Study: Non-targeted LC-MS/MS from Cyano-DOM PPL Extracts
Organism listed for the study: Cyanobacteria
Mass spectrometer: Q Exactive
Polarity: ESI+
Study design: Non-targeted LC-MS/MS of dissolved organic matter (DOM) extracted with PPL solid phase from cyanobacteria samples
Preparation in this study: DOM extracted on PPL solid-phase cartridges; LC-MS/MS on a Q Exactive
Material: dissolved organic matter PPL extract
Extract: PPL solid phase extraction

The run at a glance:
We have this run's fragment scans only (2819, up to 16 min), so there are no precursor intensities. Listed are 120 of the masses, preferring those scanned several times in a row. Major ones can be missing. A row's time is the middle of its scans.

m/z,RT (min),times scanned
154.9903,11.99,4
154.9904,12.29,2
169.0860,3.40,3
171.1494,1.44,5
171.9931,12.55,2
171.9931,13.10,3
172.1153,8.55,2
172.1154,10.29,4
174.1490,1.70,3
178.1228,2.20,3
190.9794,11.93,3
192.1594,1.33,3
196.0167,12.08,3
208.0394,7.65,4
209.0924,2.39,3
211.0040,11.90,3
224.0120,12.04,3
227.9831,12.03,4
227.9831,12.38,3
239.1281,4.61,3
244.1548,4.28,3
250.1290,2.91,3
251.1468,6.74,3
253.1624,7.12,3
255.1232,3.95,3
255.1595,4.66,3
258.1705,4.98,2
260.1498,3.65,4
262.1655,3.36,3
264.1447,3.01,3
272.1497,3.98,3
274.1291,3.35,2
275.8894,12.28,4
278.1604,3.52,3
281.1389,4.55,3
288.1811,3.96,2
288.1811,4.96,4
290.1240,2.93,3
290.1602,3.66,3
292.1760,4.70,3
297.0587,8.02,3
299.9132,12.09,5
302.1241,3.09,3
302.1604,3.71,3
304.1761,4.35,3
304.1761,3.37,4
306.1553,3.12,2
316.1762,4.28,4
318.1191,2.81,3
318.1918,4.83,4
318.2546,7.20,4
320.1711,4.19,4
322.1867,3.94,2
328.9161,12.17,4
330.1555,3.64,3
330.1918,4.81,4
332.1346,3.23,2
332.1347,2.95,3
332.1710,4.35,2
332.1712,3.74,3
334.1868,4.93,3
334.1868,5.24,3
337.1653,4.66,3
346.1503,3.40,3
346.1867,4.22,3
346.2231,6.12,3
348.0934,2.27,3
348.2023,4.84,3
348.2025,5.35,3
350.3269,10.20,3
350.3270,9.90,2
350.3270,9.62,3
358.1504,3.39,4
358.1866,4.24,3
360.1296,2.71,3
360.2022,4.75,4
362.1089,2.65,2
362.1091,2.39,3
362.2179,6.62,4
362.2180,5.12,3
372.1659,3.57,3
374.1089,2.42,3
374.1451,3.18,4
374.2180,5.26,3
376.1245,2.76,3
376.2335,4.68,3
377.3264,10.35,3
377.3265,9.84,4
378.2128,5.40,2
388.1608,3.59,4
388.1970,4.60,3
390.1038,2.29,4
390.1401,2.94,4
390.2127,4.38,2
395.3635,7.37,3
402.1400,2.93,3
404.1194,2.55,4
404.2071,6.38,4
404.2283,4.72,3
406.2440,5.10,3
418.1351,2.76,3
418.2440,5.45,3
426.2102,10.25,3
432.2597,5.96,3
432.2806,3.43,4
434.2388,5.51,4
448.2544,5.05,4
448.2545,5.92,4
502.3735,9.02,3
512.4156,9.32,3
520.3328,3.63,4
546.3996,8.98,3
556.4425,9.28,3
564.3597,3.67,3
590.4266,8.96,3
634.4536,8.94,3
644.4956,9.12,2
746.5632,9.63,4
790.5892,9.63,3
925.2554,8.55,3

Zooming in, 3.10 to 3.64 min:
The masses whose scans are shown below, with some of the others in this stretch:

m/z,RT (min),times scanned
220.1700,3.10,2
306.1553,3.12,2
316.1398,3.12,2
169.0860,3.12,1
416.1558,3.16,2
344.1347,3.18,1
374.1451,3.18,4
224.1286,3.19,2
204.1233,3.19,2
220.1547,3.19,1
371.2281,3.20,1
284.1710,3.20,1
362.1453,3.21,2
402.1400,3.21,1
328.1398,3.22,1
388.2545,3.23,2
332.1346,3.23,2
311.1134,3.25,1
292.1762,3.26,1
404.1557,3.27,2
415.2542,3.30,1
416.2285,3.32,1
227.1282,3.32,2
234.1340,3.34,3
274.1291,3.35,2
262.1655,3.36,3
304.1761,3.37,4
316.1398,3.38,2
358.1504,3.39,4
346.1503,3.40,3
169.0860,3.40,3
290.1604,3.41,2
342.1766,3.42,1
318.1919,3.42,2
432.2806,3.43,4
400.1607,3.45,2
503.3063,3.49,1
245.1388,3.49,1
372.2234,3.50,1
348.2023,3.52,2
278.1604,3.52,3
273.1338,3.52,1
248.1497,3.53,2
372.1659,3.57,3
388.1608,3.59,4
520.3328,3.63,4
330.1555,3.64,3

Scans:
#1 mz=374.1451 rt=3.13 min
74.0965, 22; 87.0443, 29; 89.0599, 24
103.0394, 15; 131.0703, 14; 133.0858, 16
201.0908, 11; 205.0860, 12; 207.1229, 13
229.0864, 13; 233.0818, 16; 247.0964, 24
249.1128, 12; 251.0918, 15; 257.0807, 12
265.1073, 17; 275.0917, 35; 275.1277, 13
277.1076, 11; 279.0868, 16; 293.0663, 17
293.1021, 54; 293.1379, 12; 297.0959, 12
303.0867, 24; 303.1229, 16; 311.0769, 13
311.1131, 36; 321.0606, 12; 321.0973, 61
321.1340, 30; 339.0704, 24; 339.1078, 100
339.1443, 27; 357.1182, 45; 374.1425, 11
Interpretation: Composition C16H24NO9+; not identified further. Estimated probability 1.00.
Annotated peaks:
  374.1425 C16H24NO9+ precursor
  357.1182 C16H21O9+
  339.1078 C16H19O8+
  321.0973 C16H17O7+
  311.1131 C15H19O7+
  311.0769 C14H15O8+
  303.0867 C16H15O6+
  297.0959 C14H17O7+
  293.1021 C15H17O6+
  293.0663 C14H13O7+
  279.0868 C14H15O6+
  277.1076 C15H17O5+
  275.0917 C15H15O5+
  265.1073 C14H17O5+
  257.0807 C15H13O4+
  251.0918 C13H15O5+
  249.1128 C14H17O4+
  247.0964 C14H15O4+
  233.0818 C13H13O4+
  229.0864 C14H13O3+
  207.1229 C9H19O5+
  205.0860 C12H13O3+
  201.0908 C13H13O2+
  133.0858 C6H13O3+
  131.0703 C6H11O3+
  103.0394 C4H7O3+
  89.0599 C4H9O2+
  87.0443 C4H7O2+

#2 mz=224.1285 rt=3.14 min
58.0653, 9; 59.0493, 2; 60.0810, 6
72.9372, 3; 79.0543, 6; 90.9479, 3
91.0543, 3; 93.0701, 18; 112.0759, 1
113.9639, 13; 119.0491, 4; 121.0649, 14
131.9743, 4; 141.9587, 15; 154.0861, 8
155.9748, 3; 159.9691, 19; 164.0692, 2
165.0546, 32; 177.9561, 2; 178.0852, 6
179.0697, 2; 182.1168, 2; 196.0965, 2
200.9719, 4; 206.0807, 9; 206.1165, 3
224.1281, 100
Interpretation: Composition C12H18NO3+; not identified further. Estimated probability 1.00.
Annotated peaks:
  224.1281 C12H18NO3+ precursor
  196.0965 C10H14NO3+
  182.1168 C10H16NO2+
  179.0697 C10H11O3+
  165.0546 C9H9O3+
  154.0861 C8H12NO2+
  121.0649 C8H9O+
  119.0491 C8H7O+
  112.0759 C6H10NO+
  93.0701 C7H9+
  91.0543 C7H7+
  79.0543 C6H7+
  60.0810 C3H10N+
  59.0493 C3H7O+
  58.0653 C3H8N+

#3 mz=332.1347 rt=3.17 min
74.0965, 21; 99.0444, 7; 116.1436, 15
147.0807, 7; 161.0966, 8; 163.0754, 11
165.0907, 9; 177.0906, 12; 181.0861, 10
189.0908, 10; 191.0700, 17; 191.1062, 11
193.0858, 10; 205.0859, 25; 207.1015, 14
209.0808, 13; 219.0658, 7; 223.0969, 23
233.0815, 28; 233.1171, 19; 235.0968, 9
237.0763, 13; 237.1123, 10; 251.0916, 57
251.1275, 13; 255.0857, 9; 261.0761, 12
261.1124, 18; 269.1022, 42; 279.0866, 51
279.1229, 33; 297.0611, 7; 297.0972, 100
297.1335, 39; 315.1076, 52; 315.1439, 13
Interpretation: Composition C14H22NO8+; not identified further. Estimated probability 0.99.
Annotated peaks:
  315.1076 C14H19O8+
  297.0972 C14H17O7+
  279.0866 C14H15O6+
  269.1022 C13H17O6+
  261.0761 C14H13O5+
  255.0857 C12H15O6+
  251.0916 C13H15O5+
  237.1123 C13H17O4+
  237.0763 C12H13O5+
  235.0968 C13H15O4+
  233.0815 C13H13O4+
  223.0969 C12H15O4+
  219.0658 C12H11O4+
  209.0808 C11H13O4+
  207.1015 C12H15O3+
  205.0859 C12H13O3+
  193.0858 C11H13O3+
  191.1062 C12H15O2+
  191.0700 C11H11O3+
  189.0908 C12H13O2+
  181.0861 C10H13O3+
  177.0906 C11H13O2+
  165.0907 C10H13O2+
  163.0754 C10H11O2+
  161.0966 C11H13O+
  147.0807 C10H11O+
  99.0444 C5H7O2+

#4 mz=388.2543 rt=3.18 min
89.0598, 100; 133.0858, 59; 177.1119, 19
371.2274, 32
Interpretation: C16H34O9, seen as [M+NH4]+; assigned to Octaethylene glycol, OCCOCCOCCOCCOCCOCCOCCOCCO. Estimated probability 0.92.
Structure candidates for C16H34O9 [M+NH4]+, most likely first:
  Octaethylene glycol, OCCOCCOCCOCCOCCOCCOCCOCCO (92%)
  not listed (8%)
Annotated peaks:
  371.2274 C16H35O9+
  177.1119 C8H17O4+
  133.0858 C6H13O3+
  89.0598 C4H9O2+

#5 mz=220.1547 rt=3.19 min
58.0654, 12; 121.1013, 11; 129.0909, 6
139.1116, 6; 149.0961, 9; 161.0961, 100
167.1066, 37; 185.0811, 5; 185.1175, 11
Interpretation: Likely formula C10H18O4 ([M+NH4]+, ion C10H22NO4+).

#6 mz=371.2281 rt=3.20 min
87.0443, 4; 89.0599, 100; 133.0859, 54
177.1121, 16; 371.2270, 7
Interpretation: Comes out with scan 4, and the two masses fit one molecule, C16H34O9, as [M+NH4]+ there and [M+H]+ here. C16H34O9, seen as [M+H]+; assigned to Octaethylene glycol, OCCOCCOCCOCCOCCOCCOCCOCCO. Estimated probability 0.92.
Structure candidates for C16H34O9 [M+H]+, most likely first:
  Octaethylene glycol, OCCOCCOCCOCCOCCOCCOCCOCCO (92%)
  not listed (8%)
Annotated peaks:
  371.2270 C16H35O9+ precursor
  177.1121 C8H17O4+
  133.0859 C6H13O3+
  89.0599 C4H9O2+
  87.0443 C4H7O2+

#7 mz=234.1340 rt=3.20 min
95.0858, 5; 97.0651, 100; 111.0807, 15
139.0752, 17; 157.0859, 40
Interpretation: Composition C10H20NO5+; not identified further. Estimated probability 1.00.
Annotated peaks:
  157.0859 C8H13O3+
  139.0752 C8H11O2+
  111.0807 C7H11O+
  97.0651 C6H9O+
  95.0858 C7H11+

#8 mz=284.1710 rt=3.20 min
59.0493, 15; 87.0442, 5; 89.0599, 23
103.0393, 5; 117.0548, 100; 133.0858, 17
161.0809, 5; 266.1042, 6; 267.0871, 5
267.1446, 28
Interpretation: Tentatively COC(=O)COCCOCCOCCOCCO (C11H22O7, [M+NH4]+). Estimated probability 0.67.
Structure candidates for C11H22O7 [M+NH4]+, most likely first:
  COC(=O)COCCOCCOCCOCCO (67%)
  not listed (33%)
Annotated peaks:
  267.1446 C11H23O7+
  133.0858 C6H13O3+
  117.0548 C5H9O3+
  103.0393 C4H7O3+
  89.0599 C4H9O2+
  87.0442 C4H7O2+
  59.0493 C3H7O+

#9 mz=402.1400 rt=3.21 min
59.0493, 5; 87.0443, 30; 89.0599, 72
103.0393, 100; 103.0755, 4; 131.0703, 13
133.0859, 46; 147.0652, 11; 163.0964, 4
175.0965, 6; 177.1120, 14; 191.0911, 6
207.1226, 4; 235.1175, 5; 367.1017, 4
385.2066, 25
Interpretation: Likely formula C17H20O10 ([M+NH4]+, ion C17H24NO10+). Estimated probability 0.90.
Annotated peaks:
  367.1017 C17H19O9+
  235.1175 C10H19O6+
  207.1226 C9H19O5+
  191.0911 C8H15O5+
  177.1120 C8H17O4+
  175.0965 C8H15O4+
  163.0964 C7H15O4+
  147.0652 C6H11O4+
  133.0859 C6H13O3+
  131.0703 C6H11O3+
  103.0755 C5H11O2+
  103.0393 C4H7O3+
  89.0599 C4H9O2+
  87.0443 C4H7O2+
  59.0493 C3H7O+

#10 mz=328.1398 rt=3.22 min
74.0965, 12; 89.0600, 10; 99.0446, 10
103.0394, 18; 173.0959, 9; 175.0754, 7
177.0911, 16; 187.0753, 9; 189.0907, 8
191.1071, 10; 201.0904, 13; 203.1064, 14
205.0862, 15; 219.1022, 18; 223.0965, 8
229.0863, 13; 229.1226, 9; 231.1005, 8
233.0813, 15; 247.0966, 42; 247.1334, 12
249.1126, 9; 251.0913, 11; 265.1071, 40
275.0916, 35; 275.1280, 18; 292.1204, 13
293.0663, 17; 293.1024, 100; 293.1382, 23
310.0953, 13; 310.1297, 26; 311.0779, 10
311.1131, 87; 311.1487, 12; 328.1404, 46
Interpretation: Composition C15H22NO7+; not identified further. Estimated probability 1.00.
Annotated peaks:
  328.1404 C15H22NO7+ precursor
  311.1131 C15H19O7+
  310.1297 C15H20NO6+
  293.1024 C15H17O6+
  275.0916 C15H15O5+
  265.1071 C14H17O5+
  251.0913 C13H15O5+
  249.1126 C14H17O4+
  247.0966 C14H15O4+
  233.0813 C13H13O4+
  231.1005 C14H15O3+
  229.0863 C14H13O3+
  223.0965 C12H15O4+
  219.1022 C13H15O3+
  205.0862 C12H13O3+
  203.1064 C13H15O2+
  201.0904 C13H13O2+
  191.1071 C12H15O2+
  189.0907 C12H13O2+
  187.0753 C12H11O2+
  177.0911 C11H13O2+
  175.0754 C11H11O2+
  173.0959 C12H13O+
  103.0394 C4H7O3+
  99.0446 C5H7O2+
  89.0600 C4H9O2+

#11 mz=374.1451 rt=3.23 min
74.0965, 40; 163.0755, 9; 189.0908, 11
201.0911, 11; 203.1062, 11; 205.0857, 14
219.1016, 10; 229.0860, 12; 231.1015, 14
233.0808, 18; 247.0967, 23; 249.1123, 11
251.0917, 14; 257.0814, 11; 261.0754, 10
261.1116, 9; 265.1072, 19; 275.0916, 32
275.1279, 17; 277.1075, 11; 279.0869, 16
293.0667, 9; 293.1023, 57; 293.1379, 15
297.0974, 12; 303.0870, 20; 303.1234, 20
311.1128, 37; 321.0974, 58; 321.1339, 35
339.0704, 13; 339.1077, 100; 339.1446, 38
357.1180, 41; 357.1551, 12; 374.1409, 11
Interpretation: Composition C16H24NO9+; not identified further. Estimated probability 1.00.
Annotated peaks:
  374.1409 C16H24NO9+ precursor
  357.1180 C16H21O9+
  339.1077 C16H19O8+
  321.0974 C16H17O7+
  311.1128 C15H19O7+
  303.0870 C16H15O6+
  297.0974 C14H17O7+
  293.1023 C15H17O6+
  293.0667 C14H13O7+
  279.0869 C14H15O6+
  277.1075 C15H17O5+
  275.0916 C15H15O5+
  265.1072 C14H17O5+
  261.1116 C15H17O4+
  261.0754 C14H13O5+
  257.0814 C15H13O4+
  251.0917 C13H15O5+
  249.1123 C14H17O4+
  247.0967 C14H15O4+
  233.0808 C13H13O4+
  231.1015 C14H15O3+
  229.0860 C14H13O3+
  219.1016 C13H15O3+
  205.0857 C12H13O3+
  203.1062 C13H15O2+
  201.0911 C13H13O2+
  189.0908 C12H13O2+
  163.0755 C10H11O2+

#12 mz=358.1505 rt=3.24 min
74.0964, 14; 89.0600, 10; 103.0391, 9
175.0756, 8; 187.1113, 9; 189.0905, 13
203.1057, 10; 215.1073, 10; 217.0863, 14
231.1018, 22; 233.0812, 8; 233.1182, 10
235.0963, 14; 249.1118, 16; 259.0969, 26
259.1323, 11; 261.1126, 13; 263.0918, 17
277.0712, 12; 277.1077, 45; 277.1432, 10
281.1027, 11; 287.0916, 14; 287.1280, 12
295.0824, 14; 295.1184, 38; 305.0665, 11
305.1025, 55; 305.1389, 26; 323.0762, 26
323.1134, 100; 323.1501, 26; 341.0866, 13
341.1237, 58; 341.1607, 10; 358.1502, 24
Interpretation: Likely formula C16H20O8 ([M+NH4]+, ion C16H24NO8+). Estimated probability 0.97.
Annotated peaks:
  358.1502 C16H24NO8+ precursor
  341.1237 C16H21O8+
  323.1134 C16H19O7+
  305.1025 C16H17O6+
  295.1184 C15H19O6+
  295.0824 C14H15O7+
  287.0916 C16H15O5+
  281.1027 C14H17O6+
  277.1077 C15H17O5+
  277.0712 C14H13O6+
  263.0918 C14H15O5+
  261.1126 C15H17O4+
  259.0969 C15H15O4+
  249.1118 C14H17O4+
  235.0963 C13H15O4+
  233.1182 C14H17O3+
  233.0812 C13H13O4+
  231.1018 C14H15O3+
  217.0863 C13H13O3+
  215.1073 C14H15O2+
  203.1057 C13H15O2+
  189.0905 C12H13O2+
  187.1113 C13H15O+
  175.0756 C11H11O2+
  103.0391 C4H7O3+
  89.0600 C4H9O2+

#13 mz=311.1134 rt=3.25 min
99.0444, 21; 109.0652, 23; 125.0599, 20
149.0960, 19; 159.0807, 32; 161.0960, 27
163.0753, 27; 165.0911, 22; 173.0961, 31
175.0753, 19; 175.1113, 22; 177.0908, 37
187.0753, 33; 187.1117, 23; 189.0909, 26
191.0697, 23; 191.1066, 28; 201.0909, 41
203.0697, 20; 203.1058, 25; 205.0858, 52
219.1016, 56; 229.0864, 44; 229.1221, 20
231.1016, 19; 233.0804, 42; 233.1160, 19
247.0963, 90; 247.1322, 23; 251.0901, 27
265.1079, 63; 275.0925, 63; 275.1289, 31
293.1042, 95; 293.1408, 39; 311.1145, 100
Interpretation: Likely formula C15H18O7 ([M+H]+, ion C15H19O7+). Estimated probability 0.76.
Annotated peaks:
  311.1145 C15H19O7+ precursor
  275.0925 C15H15O5+
  265.1079 C14H17O5+
  247.0963 C14H15O4+
  233.0804 C13H13O4+
  231.1016 C14H15O3+
  229.0864 C14H13O3+
  219.1016 C13H15O3+
  205.0858 C12H13O3+
  203.1058 C13H15O2+
  203.0697 C12H11O3+
  201.0909 C13H13O2+
  191.1066 C12H15O2+
  191.0697 C11H11O3+
  189.0909 C12H13O2+
  187.1117 C13H15O+
  187.0753 C12H11O2+
  177.0908 C11H13O2+
  175.1113 C12H15O+
  175.0753 C11H11O2+
  173.0961 C12H13O+
  165.0911 C10H13O2+
  163.0753 C10H11O2+
  161.0960 C11H13O+
  159.0807 C11H11O+
  149.0960 C10H13O+
  125.0599 C7H9O2+
  109.0652 C7H9O+
  99.0444 C5H7O2+

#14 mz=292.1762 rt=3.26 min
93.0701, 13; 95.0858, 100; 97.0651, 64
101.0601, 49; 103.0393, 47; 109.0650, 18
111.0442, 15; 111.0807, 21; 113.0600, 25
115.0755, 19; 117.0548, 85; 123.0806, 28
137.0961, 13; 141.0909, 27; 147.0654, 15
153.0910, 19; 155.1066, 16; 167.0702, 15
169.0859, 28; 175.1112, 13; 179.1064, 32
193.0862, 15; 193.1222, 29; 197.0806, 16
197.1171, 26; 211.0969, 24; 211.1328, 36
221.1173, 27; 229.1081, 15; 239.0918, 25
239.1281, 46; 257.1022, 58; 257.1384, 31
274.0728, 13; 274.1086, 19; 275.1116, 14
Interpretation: Best ion formula, uncertain: C13H26NO6+. Estimated probability 0.75.
Annotated peaks:
  257.1384 C13H21O5+
  239.1281 C13H19O4+
  229.1081 C11H17O5+
  221.1173 C13H17O3+
  211.1328 C12H19O3+
  211.0969 C11H15O4+
  197.1171 C11H17O3+
  197.0806 C10H13O4+
  193.1222 C12H17O2+
  193.0862 C11H13O3+
  179.1064 C11H15O2+
  175.1112 C12H15O+
  155.1066 C9H15O2+
  153.0910 C9H13O2+
  147.0654 C6H11O4+
  141.0909 C8H13O2+
  137.0961 C9H13O+
  123.0806 C8H11O+
  117.0548 C5H9O3+
  115.0755 C6H11O2+
  113.0600 C6H9O2+
  111.0807 C7H11O+
  111.0442 C6H7O2+
  109.0650 C7H9O+
  103.0393 C4H7O3+
  101.0601 C5H9O2+
  97.0651 C6H9O+
  95.0858 C7H11+
  93.0701 C7H9+

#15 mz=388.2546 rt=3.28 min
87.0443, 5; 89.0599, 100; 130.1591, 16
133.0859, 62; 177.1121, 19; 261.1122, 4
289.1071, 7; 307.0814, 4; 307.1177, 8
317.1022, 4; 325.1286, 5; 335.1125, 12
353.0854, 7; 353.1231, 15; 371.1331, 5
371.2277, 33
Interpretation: Tentatively Octaethylene glycol, OCCOCCOCCOCCOCCOCCOCCOCCO (C16H34O9, [M+NH4]+). Estimated probability 0.60.
Structure candidates for C16H34O9 [M+NH4]+, most likely first:
  Octaethylene glycol, OCCOCCOCCOCCOCCOCCOCCOCCO (60%)
  not listed (40%)
Annotated peaks:
  371.2277 C16H35O9+
  177.1121 C8H17O4+
  133.0859 C6H13O3+
  89.0599 C4H9O2+
  87.0443 C4H7O2+

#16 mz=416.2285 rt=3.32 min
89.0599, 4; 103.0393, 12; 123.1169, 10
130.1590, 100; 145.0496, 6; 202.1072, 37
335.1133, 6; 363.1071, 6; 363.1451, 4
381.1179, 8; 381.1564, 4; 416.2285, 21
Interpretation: Formula candidates: C20H34NO8+, score 0.52. Assuming C20H34NO8+: assigned ions: 202.1072 C9H16NO4+, 145.0496 C6H9O4+, 123.1169 C9H15+, 103.0393 C4H7O3+, 89.0599 C4H9O2+.

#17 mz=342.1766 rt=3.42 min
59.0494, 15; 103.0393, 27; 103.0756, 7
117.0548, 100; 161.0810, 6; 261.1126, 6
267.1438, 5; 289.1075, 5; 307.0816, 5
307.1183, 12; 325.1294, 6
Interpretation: Tentatively COC(=O)COCCOCCOCCOCCOCC(=O)O or a related isomer (C13H24O9, [M+NH4]+). Estimated probability 0.51.
Structure candidates for C13H24O9 [M+NH4]+, most likely first:
  COC(=O)COCCOCCOCCOCCOCC(=O)O (24%)
  not listed (76%)
Annotated peaks:
  267.1438 C11H23O7+
  161.0810 C7H13O4+
  117.0548 C5H9O3+
  103.0756 C5H11O2+
  103.0393 C4H7O3+
  59.0494 C3H7O+

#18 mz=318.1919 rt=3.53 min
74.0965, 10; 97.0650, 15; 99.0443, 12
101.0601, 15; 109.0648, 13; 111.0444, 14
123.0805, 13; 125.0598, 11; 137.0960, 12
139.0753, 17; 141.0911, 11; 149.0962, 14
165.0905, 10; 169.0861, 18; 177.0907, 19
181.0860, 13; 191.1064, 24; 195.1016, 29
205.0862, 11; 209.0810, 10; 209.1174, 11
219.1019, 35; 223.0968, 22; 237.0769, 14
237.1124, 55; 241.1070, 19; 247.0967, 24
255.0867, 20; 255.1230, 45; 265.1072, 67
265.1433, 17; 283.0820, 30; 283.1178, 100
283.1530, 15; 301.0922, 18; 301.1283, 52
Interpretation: Best ion formula, uncertain: C15H28NO6+. Estimated probability 0.54.
Annotated peaks:
  283.1530 C15H23O5+
  265.1433 C15H21O4+
  255.1230 C13H19O5+
  241.1070 C12H17O5+
  237.1124 C13H17O4+
  223.0968 C12H15O4+
  219.1019 C13H15O3+
  209.1174 C12H17O3+
  205.0862 C12H13O3+
  191.1064 C12H15O2+
  169.0861 C9H13O3+
  165.0905 C10H13O2+
  149.0962 C10H13O+
  141.0911 C8H13O2+
  139.0753 C8H11O2+
  137.0960 C9H13O+
  125.0598 C7H9O2+
  123.0805 C8H11O+
  111.0444 C6H7O2+
  109.0648 C7H9O+
  101.0601 C5H9O2+
  99.0443 C5H7O2+
  97.0650 C6H9O+

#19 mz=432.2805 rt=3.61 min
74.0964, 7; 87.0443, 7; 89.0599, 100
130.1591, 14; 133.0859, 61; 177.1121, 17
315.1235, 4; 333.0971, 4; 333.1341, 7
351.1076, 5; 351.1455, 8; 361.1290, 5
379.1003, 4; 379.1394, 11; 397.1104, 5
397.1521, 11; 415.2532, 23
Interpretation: [M+NH4]+ of C18H38O10; probably Nonaethylene glycol, OCCOCCOCCOCCOCCOCCOCCOCCOCCO or a near isomer. Estimated probability 0.83.
Structure candidates for C18H38O10 [M+NH4]+, most likely first:
  Nonaethylene glycol, OCCOCCOCCOCCOCCOCCOCCOCCOCCO (46%)
  not listed (54%)
Annotated peaks:
  415.2532 C18H39O10+
  177.1121 C8H17O4+
  133.0859 C6H13O3+
  89.0599 C4H9O2+
  87.0443 C4H7O2+

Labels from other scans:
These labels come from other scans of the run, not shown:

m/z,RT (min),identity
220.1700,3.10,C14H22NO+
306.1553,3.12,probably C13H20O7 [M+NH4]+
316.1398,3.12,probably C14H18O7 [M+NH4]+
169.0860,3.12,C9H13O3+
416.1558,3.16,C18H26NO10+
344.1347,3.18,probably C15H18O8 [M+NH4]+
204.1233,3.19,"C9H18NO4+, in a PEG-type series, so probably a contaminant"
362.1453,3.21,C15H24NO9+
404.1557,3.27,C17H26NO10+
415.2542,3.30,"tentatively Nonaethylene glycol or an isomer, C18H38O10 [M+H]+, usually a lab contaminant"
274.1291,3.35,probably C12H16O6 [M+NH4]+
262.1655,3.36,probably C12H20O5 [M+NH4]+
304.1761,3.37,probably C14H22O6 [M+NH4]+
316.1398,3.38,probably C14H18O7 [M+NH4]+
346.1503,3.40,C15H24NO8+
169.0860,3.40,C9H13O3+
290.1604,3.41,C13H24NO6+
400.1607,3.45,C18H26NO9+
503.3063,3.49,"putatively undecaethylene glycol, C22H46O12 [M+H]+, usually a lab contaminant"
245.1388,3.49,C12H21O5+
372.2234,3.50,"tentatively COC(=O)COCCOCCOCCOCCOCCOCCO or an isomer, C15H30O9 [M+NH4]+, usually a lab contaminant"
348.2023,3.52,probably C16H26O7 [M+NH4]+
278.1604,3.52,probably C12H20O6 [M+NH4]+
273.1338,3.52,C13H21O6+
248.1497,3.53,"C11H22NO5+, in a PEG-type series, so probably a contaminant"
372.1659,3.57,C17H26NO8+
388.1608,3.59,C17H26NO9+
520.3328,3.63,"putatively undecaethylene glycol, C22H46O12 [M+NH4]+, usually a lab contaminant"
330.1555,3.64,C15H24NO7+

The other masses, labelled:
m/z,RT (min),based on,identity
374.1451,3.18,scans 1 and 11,C16H24NO9+
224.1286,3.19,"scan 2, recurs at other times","C12H18NO3+ (perhaps background, or a peak's tail)"
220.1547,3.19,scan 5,probably C10H18O4 [M+NH4]+
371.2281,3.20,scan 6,"Octaethylene glycol, C16H34O9 [M+H]+, usually a lab contaminant"
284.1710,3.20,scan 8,"tentatively COC(=O)COCCOCCOCCOCCO, C11H22O7 [M+NH4]+, usually a lab contaminant"
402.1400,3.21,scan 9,probably C17H20O10 [M+NH4]+
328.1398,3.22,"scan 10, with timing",probably [M+NH4]+ of the molecule that gives 311.1134 (C15H18O7)
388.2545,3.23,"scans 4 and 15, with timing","probably [M+NH4]+ of the molecule that gives 371.2281 (Octaethylene glycol), usually a lab contaminant"
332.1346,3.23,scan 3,C14H22NO8+
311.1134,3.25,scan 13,probably C15H18O7 [M+H]+
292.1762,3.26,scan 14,"tentatively C13H26NO6+, in a PEG-type series, so probably a contaminant"
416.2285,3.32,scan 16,unknown
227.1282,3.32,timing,probably [M+H-H2O]+ of the molecule that gives 262.1655 (C12H20O5)
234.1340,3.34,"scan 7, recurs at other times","C10H20NO5+ (perhaps background, or a peak's tail)"
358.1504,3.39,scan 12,probably C16H20O8 [M+NH4]+
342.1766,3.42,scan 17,"tentatively COC(=O)COCCOCCOCCOCCOCC(=O)O or an isomer, C13H24O9 [M+NH4]+, usually a lab contaminant"
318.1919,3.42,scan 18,tentatively C15H28NO6+
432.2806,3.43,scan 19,"likely Nonaethylene glycol or an isomer, C18H38O10 [M+NH4]+, usually a lab contaminant"

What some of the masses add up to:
- At 3.20 min, 2 masses probably come from one molecule, Octaethylene glycol (C16H34O9), usually a lab contaminant: 371.2281 [M+H]+ and 388.2545 [M+NH4]+.
- At 3.25 min, 2 masses probably come from one molecule, C15H18O7: 311.1134 [M+H]+ and 328.1398 [M+NH4]+.
- At 3.36 min, 2 masses probably come from one molecule, C12H20O5: 262.1655 [M+NH4]+ and 227.1282 [M+H-H2O]+.